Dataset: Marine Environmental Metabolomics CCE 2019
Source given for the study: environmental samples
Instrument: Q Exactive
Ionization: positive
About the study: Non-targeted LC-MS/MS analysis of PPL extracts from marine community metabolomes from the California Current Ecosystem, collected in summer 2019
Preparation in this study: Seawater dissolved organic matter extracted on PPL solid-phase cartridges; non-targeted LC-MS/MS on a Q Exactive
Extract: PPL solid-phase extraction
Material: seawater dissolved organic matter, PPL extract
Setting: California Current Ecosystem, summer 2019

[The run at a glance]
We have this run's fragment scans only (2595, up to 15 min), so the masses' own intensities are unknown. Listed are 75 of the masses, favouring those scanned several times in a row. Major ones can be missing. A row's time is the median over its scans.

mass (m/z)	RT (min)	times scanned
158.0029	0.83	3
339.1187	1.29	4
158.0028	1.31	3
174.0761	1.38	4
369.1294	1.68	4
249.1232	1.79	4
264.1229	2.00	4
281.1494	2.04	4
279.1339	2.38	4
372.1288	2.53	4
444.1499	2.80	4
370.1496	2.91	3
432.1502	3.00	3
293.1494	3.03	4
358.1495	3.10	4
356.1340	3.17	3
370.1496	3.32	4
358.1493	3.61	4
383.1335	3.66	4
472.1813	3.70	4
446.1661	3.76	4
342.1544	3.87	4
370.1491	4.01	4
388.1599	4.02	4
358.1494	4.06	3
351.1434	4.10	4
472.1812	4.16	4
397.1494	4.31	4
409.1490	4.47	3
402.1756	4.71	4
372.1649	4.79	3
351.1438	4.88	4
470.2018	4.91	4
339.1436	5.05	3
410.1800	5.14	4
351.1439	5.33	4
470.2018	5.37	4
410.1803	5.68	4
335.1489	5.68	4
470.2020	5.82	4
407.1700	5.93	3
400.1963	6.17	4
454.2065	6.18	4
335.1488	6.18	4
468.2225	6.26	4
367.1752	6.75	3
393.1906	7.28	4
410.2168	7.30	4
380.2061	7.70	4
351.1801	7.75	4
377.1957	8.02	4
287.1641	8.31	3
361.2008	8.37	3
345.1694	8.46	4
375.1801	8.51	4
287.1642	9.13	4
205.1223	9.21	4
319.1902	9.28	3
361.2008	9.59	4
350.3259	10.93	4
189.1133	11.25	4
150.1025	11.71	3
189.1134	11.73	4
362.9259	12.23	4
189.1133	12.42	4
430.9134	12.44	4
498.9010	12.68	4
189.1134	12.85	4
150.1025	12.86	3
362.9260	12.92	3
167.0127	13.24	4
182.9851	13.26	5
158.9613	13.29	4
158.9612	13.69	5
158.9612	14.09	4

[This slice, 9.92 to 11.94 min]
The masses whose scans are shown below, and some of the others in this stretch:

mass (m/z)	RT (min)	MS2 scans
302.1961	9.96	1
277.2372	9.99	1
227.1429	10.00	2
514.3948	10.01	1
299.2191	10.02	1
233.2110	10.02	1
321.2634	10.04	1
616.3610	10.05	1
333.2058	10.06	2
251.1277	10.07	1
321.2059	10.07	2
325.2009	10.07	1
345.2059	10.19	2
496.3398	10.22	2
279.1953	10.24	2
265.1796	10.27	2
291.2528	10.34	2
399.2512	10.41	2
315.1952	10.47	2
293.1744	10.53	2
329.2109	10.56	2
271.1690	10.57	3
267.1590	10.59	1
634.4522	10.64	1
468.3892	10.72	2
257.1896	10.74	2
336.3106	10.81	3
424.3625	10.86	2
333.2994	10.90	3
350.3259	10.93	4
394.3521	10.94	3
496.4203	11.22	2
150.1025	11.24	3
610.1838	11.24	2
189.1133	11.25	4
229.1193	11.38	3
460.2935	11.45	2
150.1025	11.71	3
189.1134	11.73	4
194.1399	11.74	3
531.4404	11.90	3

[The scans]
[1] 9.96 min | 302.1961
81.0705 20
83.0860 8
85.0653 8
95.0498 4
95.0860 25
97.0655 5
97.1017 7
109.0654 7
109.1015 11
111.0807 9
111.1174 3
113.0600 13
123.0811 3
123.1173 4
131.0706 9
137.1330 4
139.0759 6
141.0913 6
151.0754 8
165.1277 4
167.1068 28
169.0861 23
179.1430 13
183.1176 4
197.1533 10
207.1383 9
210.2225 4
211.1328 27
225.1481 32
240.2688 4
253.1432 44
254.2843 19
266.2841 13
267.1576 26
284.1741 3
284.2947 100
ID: C15H28NO5+; most likely C15H24O5 as [M+NH4]+. No structure assigned. Estimated probability 0.96.
Peak assignments:
- 81.0705 C6H9+
- 83.0860 C6H11+
- 85.0653 C5H9O+
- 95.0498 C6H7O+
- 95.0860 C7H11+
- 97.0655 C6H9O+
- 97.1017 C7H13+
- 109.0654 C7H9O+
- 109.1015 C8H13+
- 111.0807 C7H11O+
- 113.0600 C6H9O2+
- 131.0706 C6H11O3+
- 137.1330 C10H17+
- 139.0759 C8H11O2+
- 141.0913 C8H13O2+
- 151.0754 C9H11O2+
- 165.1277 C11H17O+
- 167.1068 C10H15O2+
- 169.0861 C9H13O3+
- 179.1430 C12H19O+
- 183.1176 C14H15+
- 197.1533 C12H21O2+
- 207.1383 C13H19O2+
- 211.1328 C12H19O3+ loss of C3H9NO2
- 253.1432 C14H21O4+

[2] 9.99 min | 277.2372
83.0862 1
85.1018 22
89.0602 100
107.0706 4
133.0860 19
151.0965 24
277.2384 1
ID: Likely 2-[2-(2-nonoxyethoxy)ethoxy]ethanol, CCCCCCCCCOCCOCCOCCO (C15H32O4, [M+H]+). Estimated probability 0.74. Class: Organooxygen compounds.
Chance of each structure for C15H32O4 [M+H]+:
- 2-[2-(2-nonoxyethoxy)ethoxy]ethanol, CCCCCCCCCOCCOCCOCCO, p=74%
- 2-[2-[2-(2-methyloctoxy)ethoxy]ethoxy]ethanol, CCCCCCC(C)COCCOCCOCCO, p=3%
- none of these, p=23%
Peak assignments:
- 85.1018 C6H13+
- 107.0706 C4H11O3+
- 151.0965 C6H15O4+
- 277.2384 precursor

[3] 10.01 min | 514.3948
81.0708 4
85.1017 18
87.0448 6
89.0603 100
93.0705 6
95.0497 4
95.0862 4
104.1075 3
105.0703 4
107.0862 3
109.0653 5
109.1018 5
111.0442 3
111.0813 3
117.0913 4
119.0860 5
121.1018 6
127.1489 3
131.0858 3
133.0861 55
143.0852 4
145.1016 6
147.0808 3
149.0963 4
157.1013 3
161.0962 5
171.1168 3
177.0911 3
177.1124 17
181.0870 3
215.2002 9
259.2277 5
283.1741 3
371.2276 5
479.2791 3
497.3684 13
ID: Tentatively CCCCCCCCCOCCOCCOCCOCCOCCOCCOCCOCCO or a related isomer (C25H52O9, [M+NH4]+). Estimated probability 0.51. Class: Organooxygen compounds.
Chance of each structure for C25H52O9 [M+NH4]+:
- CCCCCCCCCOCCOCCOCCOCCOCCOCCOCCOCCO, p=27%
- none of these, p=73%
Peak assignments:
- 85.1017 C6H13+
- 87.0448 C4H7O2+
- 89.0603 C4H9O2+
- 93.0705 C7H9+
- 95.0497 C6H7O+
- 105.0703 C8H9+
- 109.0653 C7H9O+
- 109.1018 C8H13+
- 117.0913 C6H13O2+
- 119.0860 C9H11+
- 121.1018 C9H13+
- 177.1124 C8H17O4+
- 215.2002 C13H27O2+
- 259.2277 C15H31O3+
- 371.2276 C16H35O9+
- 497.3684 C25H53O9+ loss of NH3

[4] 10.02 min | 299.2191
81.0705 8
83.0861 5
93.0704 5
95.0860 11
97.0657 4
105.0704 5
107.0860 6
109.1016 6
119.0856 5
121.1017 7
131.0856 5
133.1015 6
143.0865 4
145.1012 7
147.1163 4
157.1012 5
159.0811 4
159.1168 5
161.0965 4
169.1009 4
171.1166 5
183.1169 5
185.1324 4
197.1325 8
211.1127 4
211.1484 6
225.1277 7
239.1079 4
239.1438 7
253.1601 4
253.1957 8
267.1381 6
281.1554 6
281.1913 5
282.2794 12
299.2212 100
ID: Comes out with scan 2, and the two masses fit one molecule, C15H32O4, as [M+H]+ there and [M+Na]+ here. So this ion is probably C15H32NaO4+.

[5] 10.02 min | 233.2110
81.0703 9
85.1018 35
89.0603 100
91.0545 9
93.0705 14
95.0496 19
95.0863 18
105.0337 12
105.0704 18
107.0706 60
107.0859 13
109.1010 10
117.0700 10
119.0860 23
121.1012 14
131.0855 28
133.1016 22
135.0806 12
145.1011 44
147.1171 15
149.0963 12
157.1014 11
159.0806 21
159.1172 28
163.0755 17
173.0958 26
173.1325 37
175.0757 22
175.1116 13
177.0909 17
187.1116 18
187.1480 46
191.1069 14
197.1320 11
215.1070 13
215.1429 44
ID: Tentatively 2-(2-nonoxyethoxy)ethanol, CCCCCCCCCOCCOCCO or a related isomer (C13H28O3, [M+H]+).

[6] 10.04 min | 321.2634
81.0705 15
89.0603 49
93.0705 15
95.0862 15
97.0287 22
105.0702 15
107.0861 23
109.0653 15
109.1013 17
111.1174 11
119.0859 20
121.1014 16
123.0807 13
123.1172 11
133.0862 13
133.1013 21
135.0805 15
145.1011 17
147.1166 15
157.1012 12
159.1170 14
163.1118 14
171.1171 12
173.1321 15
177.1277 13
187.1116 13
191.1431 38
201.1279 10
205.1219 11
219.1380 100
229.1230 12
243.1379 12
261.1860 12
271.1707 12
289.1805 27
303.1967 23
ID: C17H37O5+; most likely C17H36O5 as [M+H]+. No structure assigned. Estimated probability 0.93. Class: Organooxygen compounds. This scan alone may not settle the call.
Chance of each structure for C17H36O5 [M+H]+:
- 2-[2-[2-(2-nonoxyethoxy)ethoxy]ethoxy]ethanol, CCCCCCCCCOCCOCCOCCOCCO, p=24%
- none of these, p=76%
Peak assignments:
- 81.0705 C6H9+
- 93.0705 C7H9+
- 95.0862 C7H11+
- 97.0287 C5H5O2+
- 105.0702 C8H9+
- 107.0861 C8H11+
- 109.0653 C7H9O+
- 109.1013 C8H13+
- 111.1174 C8H15+
- 119.0859 C9H11+
- 121.1014 C9H13+
- 123.0807 C8H11O+
- 123.1172 C9H15+
- 135.0805 C9H11O+
- 147.1166 C11H15+
- 163.1118 C11H15O+
- 173.1321 C13H17+

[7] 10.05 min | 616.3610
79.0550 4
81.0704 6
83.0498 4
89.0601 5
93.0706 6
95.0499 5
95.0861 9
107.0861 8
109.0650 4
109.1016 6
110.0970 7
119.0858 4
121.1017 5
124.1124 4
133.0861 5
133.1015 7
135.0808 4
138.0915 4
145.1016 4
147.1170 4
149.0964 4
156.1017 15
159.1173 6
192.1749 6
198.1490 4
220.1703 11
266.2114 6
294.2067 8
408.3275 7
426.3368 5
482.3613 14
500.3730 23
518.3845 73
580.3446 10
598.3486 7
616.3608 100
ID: Best ion formula, uncertain: C31H55NO9P+. Another ion of the same compound would help confirm this. Estimated probability 0.69.
Peak assignments:
- 79.0550 C6H7+
- 81.0704 C6H9+
- 83.0498 C5H7O+
- 93.0706 C7H9+
- 95.0499 C6H7O+
- 95.0861 C7H11+
- 107.0861 C8H11+
- 109.0650 C7H9O+
- 109.1016 C8H13+
- 110.0970 C7H12N+
- 119.0858 C9H11+
- 121.1017 C9H13+
- 124.1124 C8H14N+
- 135.0808 C9H11O+
- 138.0915 C8H12NO+
- 147.1170 C11H15+
- 149.0964 C10H13O+
- 156.1017 C8H14NO2+
- 192.1749 C13H22N+
- 198.1490 C11H20NO2+
- 220.1703 C14H22NO+
- 266.2114 C16H28NO2+
- 294.2067 C17H28NO3+
- 408.3275 C28H42NO+
- 426.3368 C28H44NO2+
- 518.3845 C31H52NO5+ loss of H3PO4
- 616.3608 precursor

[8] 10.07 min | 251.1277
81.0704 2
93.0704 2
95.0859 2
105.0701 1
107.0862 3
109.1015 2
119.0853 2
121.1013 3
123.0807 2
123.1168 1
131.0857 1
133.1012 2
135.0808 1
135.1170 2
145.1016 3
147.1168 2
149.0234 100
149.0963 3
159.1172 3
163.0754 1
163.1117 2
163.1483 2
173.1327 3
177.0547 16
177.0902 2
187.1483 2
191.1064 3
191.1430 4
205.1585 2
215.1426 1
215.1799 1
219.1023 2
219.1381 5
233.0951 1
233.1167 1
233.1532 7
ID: C14H19O4+; most likely C14H18O4 as [M+H]+. No structure assigned. Estimated probability 0.96. Class: Benzene and substituted derivatives.
Peak assignments:
- 149.0234 C8H5O3+
- 177.0547 C10H9O3+ loss of C4H10O

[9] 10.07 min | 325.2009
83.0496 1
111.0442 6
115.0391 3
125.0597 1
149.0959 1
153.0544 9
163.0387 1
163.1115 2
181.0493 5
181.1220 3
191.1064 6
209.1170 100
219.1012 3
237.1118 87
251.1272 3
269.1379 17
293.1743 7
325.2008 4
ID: C18H29O5+; most likely C18H28O5 as [M+H]+. No structure assigned. Estimated probability 0.84.
Peak assignments:
- 111.0442 C6H7O2+
- 153.0544 C8H9O3+
- 181.0493 C9H9O4+
- 191.1064 C12H15O2+
- 209.1170 C12H17O3+
- 237.1118 C13H17O4+ loss of C5H12O
- 325.2008 precursor

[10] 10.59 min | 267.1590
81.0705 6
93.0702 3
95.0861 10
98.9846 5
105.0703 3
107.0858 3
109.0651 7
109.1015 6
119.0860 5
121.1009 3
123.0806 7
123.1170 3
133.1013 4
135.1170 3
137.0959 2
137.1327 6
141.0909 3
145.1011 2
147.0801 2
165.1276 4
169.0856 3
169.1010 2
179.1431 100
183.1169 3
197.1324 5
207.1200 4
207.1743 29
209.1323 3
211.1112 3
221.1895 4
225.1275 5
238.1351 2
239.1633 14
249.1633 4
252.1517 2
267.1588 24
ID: Composition C15H23O4+; not identified further. Estimated probability 1.00.
Peak assignments:
- 81.0705 C6H9+
- 95.0861 C7H11+
- 109.0651 C7H9O+
- 109.1015 C8H13+
- 119.0860 C9H11+
- 123.0806 C8H11O+
- 137.1327 C10H17+
- 165.1276 C11H17O+
- 179.1431 C12H19O+ loss of C3H4O3
- 267.1588 precursor

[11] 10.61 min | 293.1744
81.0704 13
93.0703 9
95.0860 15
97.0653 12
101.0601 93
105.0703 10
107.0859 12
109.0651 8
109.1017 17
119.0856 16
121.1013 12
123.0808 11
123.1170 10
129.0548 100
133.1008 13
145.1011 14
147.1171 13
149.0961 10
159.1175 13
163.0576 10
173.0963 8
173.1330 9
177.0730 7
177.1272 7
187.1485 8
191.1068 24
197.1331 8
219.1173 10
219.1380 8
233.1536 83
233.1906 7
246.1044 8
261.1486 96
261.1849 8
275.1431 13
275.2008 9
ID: C17H25O4+; most likely C17H24O4 as [M+H]+. No structure assigned. Estimated probability 0.95.
Chance of each structure for C17H24O4 [M+H]+:
- COC(=O)CCCC(=O)c1cc(C(C)C)c(OC)cc1C, p=11%
- methyl 5-(4-ethoxy-2,3,6-trimethylphenyl)-5-oxopentanoate, CCOc1cc(C)c(C(=O)CCCC(=O)OC)c(C)c1C, p=6%
- none of these, p=83%
Peak assignments:
- 81.0704 C6H9+
- 93.0703 C7H9+
- 95.0860 C7H11+
- 97.0653 C6H9O+
- 101.0601 C5H9O2+
- 105.0703 C8H9+
- 107.0859 C8H11+
- 109.0651 C7H9O+
- 109.1017 C8H13+
- 119.0856 C9H11+
- 121.1013 C9H13+
- 123.0808 C8H11O+
- 123.1170 C9H15+
- 129.0548 C6H9O3+
- 147.1171 C11H15+
- 149.0961 C10H13O+
- 173.1330 C13H17+
- 177.1272 C12H17O+
- 187.1485 C14H19+
- 191.1068 C12H15O2+
- 197.1331 C15H17+
- 219.1380 C14H19O2+ loss of C3H6O2
- 233.1536 C15H21O2+ loss of C2H4O2
- 261.1486 C16H21O3+ loss of CH4O

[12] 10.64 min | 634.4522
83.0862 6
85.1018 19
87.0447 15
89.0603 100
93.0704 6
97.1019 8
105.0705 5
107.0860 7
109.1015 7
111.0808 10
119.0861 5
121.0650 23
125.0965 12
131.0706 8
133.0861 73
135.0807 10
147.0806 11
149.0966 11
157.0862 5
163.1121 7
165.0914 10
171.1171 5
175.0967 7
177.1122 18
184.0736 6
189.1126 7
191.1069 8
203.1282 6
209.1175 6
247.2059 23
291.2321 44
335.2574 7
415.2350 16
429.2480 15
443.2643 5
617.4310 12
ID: Formula C33H60O10, ion [M+NH4]+. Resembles Nonoxynol-9 (CCCCCCCCCc1ccc(OCCOCCOCCOCCOCCOCCOCCOCCOCCO)cc1) but not peak for peak; possibly an isomer. Class: Benzenoids / Phenol ethers.
Peak assignments:
- 85.1018 C6H13+
- 87.0447 C4H7O2+
- 89.0603 C4H9O2+
- 93.0704 C7H9+
- 119.0861 C9H11+
- 121.0650 C8H9O+
- 131.0706 C6H11O3+
- 135.0807 C9H11O+
- 147.0806 C10H11O+
- 149.0966 C10H13O+
- 163.1121 C11H15O+
- 165.0914 C10H13O2+
- 175.0967 C8H15O4+
- 177.1122 C8H17O4+
- 191.1069 C12H15O2+
- 209.1175 C12H17O3+
- 247.2059 C17H27O+
- 291.2321 C19H31O2+

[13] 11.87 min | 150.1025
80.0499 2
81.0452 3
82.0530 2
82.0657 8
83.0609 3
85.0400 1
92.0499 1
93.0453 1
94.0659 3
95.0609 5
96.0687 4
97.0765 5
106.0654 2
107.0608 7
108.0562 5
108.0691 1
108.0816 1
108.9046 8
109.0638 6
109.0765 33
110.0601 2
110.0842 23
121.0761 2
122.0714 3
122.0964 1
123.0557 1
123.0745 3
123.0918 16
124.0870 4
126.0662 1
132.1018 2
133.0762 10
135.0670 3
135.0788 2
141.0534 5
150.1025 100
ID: Composition C8H12N3+; not identified further. Estimated probability 0.99.
Peak assignments:
- 80.0499 C5H6N+ loss of C3H6N2
- 81.0452 C4H5N2+ loss of C4H7N
- 82.0657 C5H8N+ loss of C3H4N2
- 83.0609 C4H7N2+ loss of C4H5N
- 94.0659 C6H8N+ loss of C2H4N2
- 95.0609 C5H7N2+ loss of C3H5N
- 97.0765 C5H9N2+ loss of C3H3N
- 106.0654 C7H8N+ loss of CH4N2
- 107.0608 C6H7N2+ loss of C2H5N
- 108.0562 C5H6N3+ loss of C3H6
- 109.0638 C5H7N3+•
- 109.0765 C6H9N2+ loss of C2H3N
- 121.0761 C7H9N2+ loss of CH3N
- 122.0714 C6H8N3+ loss of C2H4
- 123.0918 C7H11N2+ loss of HCN
- 124.0870 C6H10N3+ loss of C2H2
- 133.0762 C8H9N2+ loss of NH3
- 150.1025 precursor

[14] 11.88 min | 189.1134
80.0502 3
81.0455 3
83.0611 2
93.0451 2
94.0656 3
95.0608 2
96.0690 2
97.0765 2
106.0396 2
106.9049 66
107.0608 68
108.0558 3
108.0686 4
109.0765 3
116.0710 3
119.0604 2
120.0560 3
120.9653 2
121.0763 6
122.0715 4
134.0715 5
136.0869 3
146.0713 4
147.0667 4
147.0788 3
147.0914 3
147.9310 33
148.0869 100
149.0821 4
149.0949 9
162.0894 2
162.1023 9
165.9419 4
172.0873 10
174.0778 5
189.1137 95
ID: Composition C10H13N4+; not identified further. Estimated probability 0.98.
Peak assignments:
- 107.0608 C6H7N2+ loss of C4H6N2
- 121.0763 C7H9N2+ loss of C3H4N2
- 134.0715 C7H8N3+ loss of C3H5N
- 147.0667 C7H7N4+ loss of C3H6
- 148.0869 C8H10N3+ loss of C2H3N
- 162.1023 C9H12N3+ loss of HCN
- 172.0873 C10H10N3+ loss of NH3
- 189.1137 precursor

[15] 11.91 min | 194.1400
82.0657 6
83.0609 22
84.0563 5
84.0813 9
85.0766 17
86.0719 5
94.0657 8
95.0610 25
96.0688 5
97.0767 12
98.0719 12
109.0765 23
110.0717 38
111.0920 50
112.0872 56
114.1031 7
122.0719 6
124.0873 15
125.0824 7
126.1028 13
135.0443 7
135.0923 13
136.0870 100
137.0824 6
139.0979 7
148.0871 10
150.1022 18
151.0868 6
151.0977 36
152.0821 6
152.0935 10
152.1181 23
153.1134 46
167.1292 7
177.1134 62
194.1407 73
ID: Composition C9H16N5+; not identified further. Estimated probability 1.00.
Peak assignments:
- 82.0657 C5H8N+
- 83.0609 C4H7N2+
- 84.0563 C3H6N3+
- 84.0813 C5H10N+
- 85.0766 C4H9N2+
- 86.0719 C3H8N3+
- 94.0657 C6H8N+
- 95.0610 C5H7N2+ loss of C4H9N3
- 97.0767 C5H9N2+ loss of C4H7N3
- 98.0719 C4H8N3+ loss of C5H8N2
- 109.0765 C6H9N2+ loss of C3H7N3
- 110.0717 C5H8N3+ loss of C4H8N2
- 111.0920 C6H11N2+ loss of C3H5N3
- 112.0872 C5H10N3+ loss of C4H6N2
- 114.1031 C5H12N3+ loss of C4H4N2
- 122.0719 C6H8N3+ loss of C3H8N2
- 124.0873 C6H10N3+ loss of C3H6N2
- 125.0824 C5H9N4+ loss of C4H7N
- 126.1028 C6H12N3+ loss of C3H4N2
- 135.0923 C8H11N2+ loss of CH5N3
- 136.0870 C7H10N3+ loss of C2H6N2
- 137.0824 C6H9N4+ loss of C3H7N
- 139.0979 C6H11N4+ loss of C3H5N
- 148.0871 C8H10N3+ loss of CH6N2
- 150.1022 C8H12N3+ loss of CH4N2
- 151.0977 C7H11N4+ loss of C2H5N
- 152.0935 C6H10N5+ loss of C3H6
- 152.1181 C8H14N3+ loss of CH2N2
- 153.1134 C7H13N4+ loss of C2H3N
- 167.1292 C8H15N4+ loss of HCN
- 194.1407 precursor

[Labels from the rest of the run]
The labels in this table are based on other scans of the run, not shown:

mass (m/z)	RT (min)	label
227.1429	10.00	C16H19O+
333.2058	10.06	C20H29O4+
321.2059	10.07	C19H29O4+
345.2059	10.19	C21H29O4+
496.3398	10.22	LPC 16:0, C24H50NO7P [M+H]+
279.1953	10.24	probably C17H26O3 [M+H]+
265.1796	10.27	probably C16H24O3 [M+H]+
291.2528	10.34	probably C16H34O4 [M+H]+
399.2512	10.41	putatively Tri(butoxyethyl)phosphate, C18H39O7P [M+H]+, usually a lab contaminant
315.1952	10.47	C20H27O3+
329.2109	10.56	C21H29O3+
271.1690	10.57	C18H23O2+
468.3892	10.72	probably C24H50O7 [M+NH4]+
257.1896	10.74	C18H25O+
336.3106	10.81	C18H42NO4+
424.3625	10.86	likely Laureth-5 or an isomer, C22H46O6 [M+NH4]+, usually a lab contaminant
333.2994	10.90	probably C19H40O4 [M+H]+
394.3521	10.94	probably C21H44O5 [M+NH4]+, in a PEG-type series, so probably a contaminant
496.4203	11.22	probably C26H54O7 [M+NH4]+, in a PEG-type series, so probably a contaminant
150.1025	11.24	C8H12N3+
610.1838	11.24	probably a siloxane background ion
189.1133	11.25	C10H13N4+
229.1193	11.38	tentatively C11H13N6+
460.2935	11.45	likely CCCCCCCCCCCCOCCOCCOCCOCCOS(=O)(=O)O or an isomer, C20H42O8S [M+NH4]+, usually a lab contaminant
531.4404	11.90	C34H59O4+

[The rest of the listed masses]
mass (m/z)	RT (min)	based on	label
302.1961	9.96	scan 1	probably C15H24O5 [M+NH4]+
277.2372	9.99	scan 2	likely 2-[2-(2-nonoxyethoxy)ethoxy]ethanol, C15H32O4 [M+H]+, usually a lab contaminant
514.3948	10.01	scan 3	tentatively CCCCCCCCCOCCOCCOCCOCCOCCOCCOCCOCCO or an isomer, C25H52O9 [M+NH4]+, usually a lab contaminant
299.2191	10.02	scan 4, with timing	probably [M+Na]+ of the molecule that gives 277.2372 (likely 2-[2-(2-nonoxyethoxy)ethoxy]ethanol), usually a lab contaminant
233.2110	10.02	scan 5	tentatively 2-(2-nonoxyethoxy)ethanol or an isomer, C13H28O3 [M+H]+, usually a lab contaminant
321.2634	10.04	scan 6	probably C17H36O5 [M+H]+
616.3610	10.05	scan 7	tentatively C31H55NO9P+
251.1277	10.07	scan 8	probably C14H18O4 [M+H]+
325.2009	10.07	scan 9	probably C18H28O5 [M+H]+
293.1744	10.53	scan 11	probably C17H24O4 [M+H]+
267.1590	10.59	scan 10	C15H23O4+
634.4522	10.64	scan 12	tentatively Nonoxynol-9 or an isomer, C33H60O10 [M+NH4]+, usually a lab contaminant
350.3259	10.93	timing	probably [M+NH4]+ of the molecule that gives 333.2994 (C19H40O4)
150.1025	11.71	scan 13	C8H12N3+
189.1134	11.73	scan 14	C10H13N4+
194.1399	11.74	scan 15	C9H16N5+

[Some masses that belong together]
- At 9.99 min, 2 masses probably come from one molecule, likely 2-[2-(2-nonoxyethoxy)ethoxy]ethanol (C15H32O4), usually a lab contaminant: 277.2372 [M+H]+ and 299.2191 [M+Na]+.
- At 10.90 min, 2 masses probably come from one molecule, C19H40O4: 333.2994 [M+H]+ and 350.3259 [M+NH4]+.